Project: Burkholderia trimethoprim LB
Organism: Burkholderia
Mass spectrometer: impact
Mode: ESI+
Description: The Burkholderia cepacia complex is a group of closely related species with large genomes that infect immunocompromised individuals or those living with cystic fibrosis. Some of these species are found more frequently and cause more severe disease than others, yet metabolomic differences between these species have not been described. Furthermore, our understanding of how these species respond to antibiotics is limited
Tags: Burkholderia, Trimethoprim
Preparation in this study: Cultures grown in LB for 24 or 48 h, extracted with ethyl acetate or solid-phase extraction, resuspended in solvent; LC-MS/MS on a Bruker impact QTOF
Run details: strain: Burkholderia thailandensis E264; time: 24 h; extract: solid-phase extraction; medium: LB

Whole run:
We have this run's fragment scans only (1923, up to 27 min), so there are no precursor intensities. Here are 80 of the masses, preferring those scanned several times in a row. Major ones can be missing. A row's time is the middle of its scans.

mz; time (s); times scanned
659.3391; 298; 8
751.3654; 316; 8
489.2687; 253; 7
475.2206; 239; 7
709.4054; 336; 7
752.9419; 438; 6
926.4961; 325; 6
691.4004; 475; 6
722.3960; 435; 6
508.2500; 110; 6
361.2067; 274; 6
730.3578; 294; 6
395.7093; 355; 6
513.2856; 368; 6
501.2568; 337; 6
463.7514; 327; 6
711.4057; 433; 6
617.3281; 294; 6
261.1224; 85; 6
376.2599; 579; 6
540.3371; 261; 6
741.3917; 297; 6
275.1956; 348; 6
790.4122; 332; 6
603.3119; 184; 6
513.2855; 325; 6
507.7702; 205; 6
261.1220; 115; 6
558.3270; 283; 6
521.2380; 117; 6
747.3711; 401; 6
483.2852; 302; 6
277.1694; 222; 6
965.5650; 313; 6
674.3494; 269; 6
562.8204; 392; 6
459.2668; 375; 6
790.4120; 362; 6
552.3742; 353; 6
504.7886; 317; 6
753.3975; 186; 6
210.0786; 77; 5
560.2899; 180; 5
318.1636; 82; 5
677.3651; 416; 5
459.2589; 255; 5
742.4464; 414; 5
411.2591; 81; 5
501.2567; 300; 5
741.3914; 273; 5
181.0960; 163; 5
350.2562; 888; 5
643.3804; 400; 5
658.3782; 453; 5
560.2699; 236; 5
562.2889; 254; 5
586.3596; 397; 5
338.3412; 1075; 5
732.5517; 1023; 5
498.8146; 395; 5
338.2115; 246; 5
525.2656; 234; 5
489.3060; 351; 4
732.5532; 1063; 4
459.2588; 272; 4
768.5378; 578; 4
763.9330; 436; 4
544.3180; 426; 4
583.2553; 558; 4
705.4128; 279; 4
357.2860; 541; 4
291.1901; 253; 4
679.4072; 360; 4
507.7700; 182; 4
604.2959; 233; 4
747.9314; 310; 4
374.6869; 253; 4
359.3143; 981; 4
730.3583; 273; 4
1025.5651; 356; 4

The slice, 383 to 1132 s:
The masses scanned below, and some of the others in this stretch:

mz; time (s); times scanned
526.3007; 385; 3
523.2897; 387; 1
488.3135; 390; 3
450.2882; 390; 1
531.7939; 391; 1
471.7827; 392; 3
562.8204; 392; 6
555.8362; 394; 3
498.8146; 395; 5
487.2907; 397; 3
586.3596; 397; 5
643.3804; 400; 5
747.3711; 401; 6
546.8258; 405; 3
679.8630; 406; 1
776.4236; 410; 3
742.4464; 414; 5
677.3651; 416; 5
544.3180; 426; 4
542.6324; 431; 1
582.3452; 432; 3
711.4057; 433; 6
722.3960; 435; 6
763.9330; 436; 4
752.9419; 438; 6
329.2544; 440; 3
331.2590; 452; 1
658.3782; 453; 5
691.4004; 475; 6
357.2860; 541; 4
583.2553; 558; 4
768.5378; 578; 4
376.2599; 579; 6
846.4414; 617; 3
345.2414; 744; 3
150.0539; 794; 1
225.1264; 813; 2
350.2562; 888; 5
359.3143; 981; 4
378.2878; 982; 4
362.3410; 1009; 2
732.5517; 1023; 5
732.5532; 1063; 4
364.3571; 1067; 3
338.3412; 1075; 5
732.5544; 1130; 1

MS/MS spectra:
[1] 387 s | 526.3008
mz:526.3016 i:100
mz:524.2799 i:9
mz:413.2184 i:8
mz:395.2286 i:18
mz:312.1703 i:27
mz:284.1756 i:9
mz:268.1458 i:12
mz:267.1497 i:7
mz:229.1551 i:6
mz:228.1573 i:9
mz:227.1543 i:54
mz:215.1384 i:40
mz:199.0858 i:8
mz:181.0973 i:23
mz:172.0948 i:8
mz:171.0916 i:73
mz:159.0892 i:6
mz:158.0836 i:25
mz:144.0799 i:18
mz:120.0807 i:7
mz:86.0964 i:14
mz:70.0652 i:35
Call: Ion formula probably C28H40N5O5+. Estimated probability 0.66.
Possible structures for C28H39N5O5 [M+H]+ (probability):
- 11% CC(C)CC1NC(C(=O)NCC(=O)N2CCCC2C(=O)NC(C(=O)O)C(C)C)Cc2c[nH]c3cccc1c23 (in silico)
- 89% something else
Annotated peaks:
- 70.0652 C4H8N+
- 86.0964 C5H12N+
- 144.0799 C10H10N+
- 171.0916 C11H11N2+
- 181.0973 C9H13N2O2+
- 199.0858 C12H11N2O+
- 215.1384 C10H19N2O3+
- 227.1543 C15H19N2+
- 267.1497 C17H19N2O+
- 268.1458 C16H18N3O+
- 284.1756 C17H22N3O+
- 312.1703 C18H22N3O2+
- 526.3016 C28H40N5O5+ (precursor)

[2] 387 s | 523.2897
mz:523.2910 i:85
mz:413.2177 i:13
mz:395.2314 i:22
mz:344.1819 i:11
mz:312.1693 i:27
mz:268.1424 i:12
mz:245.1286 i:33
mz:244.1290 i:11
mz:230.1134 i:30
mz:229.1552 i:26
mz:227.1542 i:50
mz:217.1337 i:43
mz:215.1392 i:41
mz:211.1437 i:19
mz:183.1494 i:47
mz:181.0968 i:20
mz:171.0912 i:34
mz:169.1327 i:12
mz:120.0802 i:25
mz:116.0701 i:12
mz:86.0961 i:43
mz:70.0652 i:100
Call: Small ions: 116.0701 C5H10NO2+, 86.0961 C5H12N+, 70.0652 C4H8N+. Often a marker: 86.0961 (leucine or isoleucine immonium), 70.0652 (proline immonium); isomers are possible.

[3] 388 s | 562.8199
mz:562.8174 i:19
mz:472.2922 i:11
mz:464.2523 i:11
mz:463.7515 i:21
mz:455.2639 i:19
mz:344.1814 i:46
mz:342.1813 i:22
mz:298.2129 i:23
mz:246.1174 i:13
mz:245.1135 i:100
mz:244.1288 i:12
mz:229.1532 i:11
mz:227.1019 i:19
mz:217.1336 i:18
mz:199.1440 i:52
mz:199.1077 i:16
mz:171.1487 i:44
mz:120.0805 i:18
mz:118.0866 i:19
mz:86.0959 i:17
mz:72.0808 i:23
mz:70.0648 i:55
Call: Small ions: 118.0866 C5H12NO2+, 86.0959 C5H12N+, 72.0808 C4H10N+, 70.0648 C4H8N+. Often a marker: 86.0959 (leucine or isoleucine immonium), 70.0648 (proline immonium); isomers are possible.

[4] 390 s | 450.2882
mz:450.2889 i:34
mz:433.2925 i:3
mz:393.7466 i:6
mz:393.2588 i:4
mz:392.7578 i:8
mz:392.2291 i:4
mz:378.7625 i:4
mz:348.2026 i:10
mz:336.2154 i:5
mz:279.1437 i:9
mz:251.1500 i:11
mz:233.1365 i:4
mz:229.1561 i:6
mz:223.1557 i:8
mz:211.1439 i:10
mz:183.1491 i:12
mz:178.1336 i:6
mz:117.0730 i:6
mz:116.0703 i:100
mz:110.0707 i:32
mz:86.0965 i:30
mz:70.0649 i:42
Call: Small ions: 116.0703 C5H10NO2+, 86.0965 C5H12N+, 70.0649 C4H8N+. Often a marker: 86.0965 (leucine or isoleucine immonium), 70.0649 (proline immonium); isomers are possible.

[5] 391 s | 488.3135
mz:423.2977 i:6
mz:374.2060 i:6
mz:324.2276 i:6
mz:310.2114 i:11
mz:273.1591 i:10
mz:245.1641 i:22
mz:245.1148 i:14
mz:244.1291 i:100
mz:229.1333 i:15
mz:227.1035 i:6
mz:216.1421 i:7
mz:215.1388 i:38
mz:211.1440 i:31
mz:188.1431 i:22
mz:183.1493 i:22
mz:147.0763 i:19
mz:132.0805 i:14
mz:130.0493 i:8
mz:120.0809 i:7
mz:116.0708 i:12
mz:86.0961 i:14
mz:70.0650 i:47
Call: Small ions: 116.0708 C5H10NO2+, 86.0961 C5H12N+, 70.0650 C4H8N+. Often a marker: 70.0650 (proline immonium); isomers are possible.

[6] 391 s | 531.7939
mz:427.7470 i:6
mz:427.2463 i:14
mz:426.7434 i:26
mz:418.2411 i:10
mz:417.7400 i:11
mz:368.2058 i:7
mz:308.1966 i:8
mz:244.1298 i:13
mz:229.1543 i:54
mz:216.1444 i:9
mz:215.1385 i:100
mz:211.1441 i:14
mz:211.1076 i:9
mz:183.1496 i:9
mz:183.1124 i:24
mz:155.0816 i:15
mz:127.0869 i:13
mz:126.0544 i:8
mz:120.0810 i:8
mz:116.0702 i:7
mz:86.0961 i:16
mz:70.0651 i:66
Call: Small ions: 116.0702 C5H10NO2+, 86.0961 C5H12N+, 70.0651 C4H8N+. Often a marker: 86.0961 (leucine or isoleucine immonium), 70.0651 (proline immonium); isomers are possible.

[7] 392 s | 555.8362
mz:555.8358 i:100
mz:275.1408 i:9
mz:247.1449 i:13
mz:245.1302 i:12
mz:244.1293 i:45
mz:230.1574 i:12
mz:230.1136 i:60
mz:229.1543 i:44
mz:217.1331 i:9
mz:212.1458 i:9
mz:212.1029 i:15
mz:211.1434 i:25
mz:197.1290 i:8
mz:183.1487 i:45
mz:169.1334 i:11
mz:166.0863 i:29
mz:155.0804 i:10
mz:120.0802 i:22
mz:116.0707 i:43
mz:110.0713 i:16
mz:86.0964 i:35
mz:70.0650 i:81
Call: Small ions: 116.0707 C5H10NO2+, 86.0964 C5H12N+, 70.0650 C4H8N+. Often a marker: 86.0964 (leucine or isoleucine immonium), 70.0650 (proline immonium); isomers are possible.

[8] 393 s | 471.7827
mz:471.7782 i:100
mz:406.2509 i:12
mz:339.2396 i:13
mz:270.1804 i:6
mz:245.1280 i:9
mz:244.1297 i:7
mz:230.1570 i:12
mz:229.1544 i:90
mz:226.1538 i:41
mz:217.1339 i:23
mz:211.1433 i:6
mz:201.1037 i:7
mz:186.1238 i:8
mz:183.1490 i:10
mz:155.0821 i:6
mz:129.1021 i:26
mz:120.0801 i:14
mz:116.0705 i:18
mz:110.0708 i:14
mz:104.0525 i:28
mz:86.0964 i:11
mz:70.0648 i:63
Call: Small ions: 116.0705 C5H10NO2+, 86.0964 C5H12N+, 70.0648 C4H8N+. Often a marker: 70.0648 (proline immonium); isomers are possible.

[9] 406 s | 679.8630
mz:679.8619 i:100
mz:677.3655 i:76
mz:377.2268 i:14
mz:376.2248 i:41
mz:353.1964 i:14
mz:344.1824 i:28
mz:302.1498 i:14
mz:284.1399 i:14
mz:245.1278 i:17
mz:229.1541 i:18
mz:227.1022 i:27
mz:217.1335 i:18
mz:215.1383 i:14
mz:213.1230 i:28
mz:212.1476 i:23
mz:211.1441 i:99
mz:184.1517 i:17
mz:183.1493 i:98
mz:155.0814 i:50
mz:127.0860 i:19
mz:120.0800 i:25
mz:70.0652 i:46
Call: Small ions: 70.0652 C4H8N+. Often a marker: 70.0652 (proline immonium); isomers are possible.

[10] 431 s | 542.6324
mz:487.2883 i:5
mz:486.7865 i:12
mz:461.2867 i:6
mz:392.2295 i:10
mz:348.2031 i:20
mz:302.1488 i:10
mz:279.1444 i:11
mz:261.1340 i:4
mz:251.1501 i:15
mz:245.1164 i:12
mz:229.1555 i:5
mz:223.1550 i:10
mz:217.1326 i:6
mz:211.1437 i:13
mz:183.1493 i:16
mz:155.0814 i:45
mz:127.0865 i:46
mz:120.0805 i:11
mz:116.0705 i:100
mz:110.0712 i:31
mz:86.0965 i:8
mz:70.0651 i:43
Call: Small ions: 116.0705 C5H10NO2+, 86.0965 C5H12N+, 70.0651 C4H8N+. Often a marker: 70.0651 (proline immonium); isomers are possible.

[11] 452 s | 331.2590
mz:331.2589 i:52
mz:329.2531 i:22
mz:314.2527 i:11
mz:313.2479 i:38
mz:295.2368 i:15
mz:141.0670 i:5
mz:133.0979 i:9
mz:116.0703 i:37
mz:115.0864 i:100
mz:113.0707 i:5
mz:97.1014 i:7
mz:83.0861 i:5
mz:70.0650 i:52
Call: C17H34N2O4, [M+H]+: 3-hydroxylauroyl ornithine or an isomer (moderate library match). CCCCCCCCCC(O)CC(=O)NC(CCCN)C(=O)O Chain isomers are possible.
Annotated peaks:
- 70.0650 C4H8N+
- 83.0861 C6H11+
- 97.1014 C7H13+
- 113.0707 C5H9N2O+
- 115.0864 C5H11N2O+
- 116.0703 C5H10NO2+
- 133.0979 C5H13N2O2+ (loss of C12H22O2)
- 295.2368 C17H31N2O2+ (loss of 2 H2O)
- 313.2479 C17H33N2O3+ (loss of H2O)

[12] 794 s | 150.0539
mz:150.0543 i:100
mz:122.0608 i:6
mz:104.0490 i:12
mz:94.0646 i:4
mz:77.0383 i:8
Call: Ion formula C8H8NO2+; adduct and structure open. Estimated probability 1.00.
Annotated peaks:
- 77.0383 C6H5+ (loss of C2H3NO2)
- 94.0646 C6H8N+ (loss of C2O2)
- 104.0490 C7H6N+ (loss of CH2O2)
- 122.0608 C7H8NO+ (loss of CO)
- 150.0543 C8H8NO2+ (precursor)

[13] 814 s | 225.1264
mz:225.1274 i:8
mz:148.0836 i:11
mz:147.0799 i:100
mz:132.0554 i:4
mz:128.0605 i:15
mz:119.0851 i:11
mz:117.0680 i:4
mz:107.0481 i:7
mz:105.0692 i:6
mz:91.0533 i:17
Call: Ion formula C16H17O+; adduct and structure open. Estimated probability 1.00.
Annotated peaks:
- 91.0533 C7H7+ (loss of C9H10O)
- 105.0692 C8H9+ (loss of C8H8O)
- 107.0481 C7H7O+ (loss of C9H10)
- 119.0851 C9H11+ (loss of C7H6O)
- 147.0799 C10H11O+ (loss of C6H6)
- 225.1274 C16H17O+ (precursor)

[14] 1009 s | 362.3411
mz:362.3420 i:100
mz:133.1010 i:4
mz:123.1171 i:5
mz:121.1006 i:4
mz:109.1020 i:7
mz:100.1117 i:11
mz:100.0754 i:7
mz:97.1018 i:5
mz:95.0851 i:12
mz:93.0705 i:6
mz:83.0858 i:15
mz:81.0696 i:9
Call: Likely formula C24H43NO ([M+H]+, ion C24H44NO+). Estimated probability 0.98.
Annotated peaks:
- 81.0696 C6H9+
- 83.0858 C6H11+
- 93.0705 C7H9+
- 95.0851 C7H11+
- 97.1018 C7H13+
- 100.0754 C5H10NO+
- 100.1117 C6H14N+
- 109.1020 C8H13+
- 121.1006 C9H13+
- 123.1171 C9H15+
- 133.1010 C10H13+
- 362.3420 C24H44NO+ (precursor)

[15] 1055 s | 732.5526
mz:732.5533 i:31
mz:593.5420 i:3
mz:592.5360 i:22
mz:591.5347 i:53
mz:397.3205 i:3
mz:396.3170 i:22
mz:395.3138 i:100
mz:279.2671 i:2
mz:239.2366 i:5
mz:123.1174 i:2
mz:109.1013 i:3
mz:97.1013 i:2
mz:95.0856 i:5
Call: [M+H]+ of PE 35:1, C40H78NO8P (rule-based lipid annotation).
Annotated peaks:
- 95.0856 C7H11+
- 239.2366 C16H31O+
- 395.3138 C24H43O4+
- 591.5347 C38H71O4+ (loss of C2H8NO4P)
- 732.5533 C40H79NO8P+ (precursor)

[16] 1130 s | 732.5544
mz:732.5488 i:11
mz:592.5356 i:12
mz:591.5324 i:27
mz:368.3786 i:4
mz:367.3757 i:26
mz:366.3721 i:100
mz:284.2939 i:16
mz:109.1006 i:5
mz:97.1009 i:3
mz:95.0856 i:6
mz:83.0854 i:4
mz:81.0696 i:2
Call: [M+H]+ of PE 35:1, C40H78NO8P. Estimated probability 0.92.
Annotated peaks:
- 95.0856 C7H11+
- 109.1006 C8H13+
- 284.2939 C18H38NO+
- 366.3721 C24H48NO+
- 591.5324 C38H71O4+ (loss of C2H8NO4P)
- 732.5488 C40H79NO8P+ (precursor)

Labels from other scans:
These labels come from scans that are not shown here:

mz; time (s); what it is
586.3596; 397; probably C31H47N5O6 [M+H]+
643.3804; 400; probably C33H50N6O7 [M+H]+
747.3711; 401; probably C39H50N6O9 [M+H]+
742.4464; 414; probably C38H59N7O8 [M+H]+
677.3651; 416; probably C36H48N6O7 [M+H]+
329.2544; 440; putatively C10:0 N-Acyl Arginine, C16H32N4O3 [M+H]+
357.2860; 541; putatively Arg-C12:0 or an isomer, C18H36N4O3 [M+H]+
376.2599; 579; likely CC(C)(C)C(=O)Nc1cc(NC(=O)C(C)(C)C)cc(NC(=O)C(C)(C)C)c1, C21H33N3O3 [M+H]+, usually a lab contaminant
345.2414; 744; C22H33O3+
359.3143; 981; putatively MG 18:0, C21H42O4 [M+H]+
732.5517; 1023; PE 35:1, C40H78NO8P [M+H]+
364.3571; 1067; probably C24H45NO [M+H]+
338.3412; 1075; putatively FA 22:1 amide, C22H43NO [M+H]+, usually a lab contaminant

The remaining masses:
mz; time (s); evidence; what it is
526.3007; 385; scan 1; tentatively C28H40N5O5+
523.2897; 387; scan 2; unassigned
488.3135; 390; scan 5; unassigned
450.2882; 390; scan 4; unassigned
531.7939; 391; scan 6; unassigned
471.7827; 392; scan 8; unassigned
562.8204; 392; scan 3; unassigned
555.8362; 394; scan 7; unassigned
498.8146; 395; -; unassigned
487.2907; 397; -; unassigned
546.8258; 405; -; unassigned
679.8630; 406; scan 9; unassigned
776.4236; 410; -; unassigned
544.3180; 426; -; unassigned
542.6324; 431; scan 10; unassigned
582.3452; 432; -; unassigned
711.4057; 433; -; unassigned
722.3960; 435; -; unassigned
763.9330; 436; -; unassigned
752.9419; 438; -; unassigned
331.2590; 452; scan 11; tentatively 3-hydroxylauroyl ornithine or an isomer, C17H34N2O4 [M+H]+
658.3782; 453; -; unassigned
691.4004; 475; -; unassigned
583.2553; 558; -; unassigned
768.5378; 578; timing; probably [2M+NH4]+ of the molecule that gives 376.2599 (C21H33N3O3), usually a lab contaminant
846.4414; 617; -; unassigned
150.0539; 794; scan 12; C8H8NO2+
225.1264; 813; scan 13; C16H17O+
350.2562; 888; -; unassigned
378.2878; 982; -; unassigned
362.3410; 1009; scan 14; probably C24H43NO [M+H]+
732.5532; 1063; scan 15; PE 35:1, C40H78NO8P [M+H]+
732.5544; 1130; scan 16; PE 35:1, C40H78NO8P [M+H]+

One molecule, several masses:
- At 579 s, 2 masses probably come from one molecule, likely CC(C)(C)C(=O)Nc1cc(NC(=O)C(C)(C)C)cc(NC(=O)C(C)(C)C)c1 (C21H33N3O3), usually a lab contaminant: 376.2599 [M+H]+ and 768.5378 [2M+NH4]+.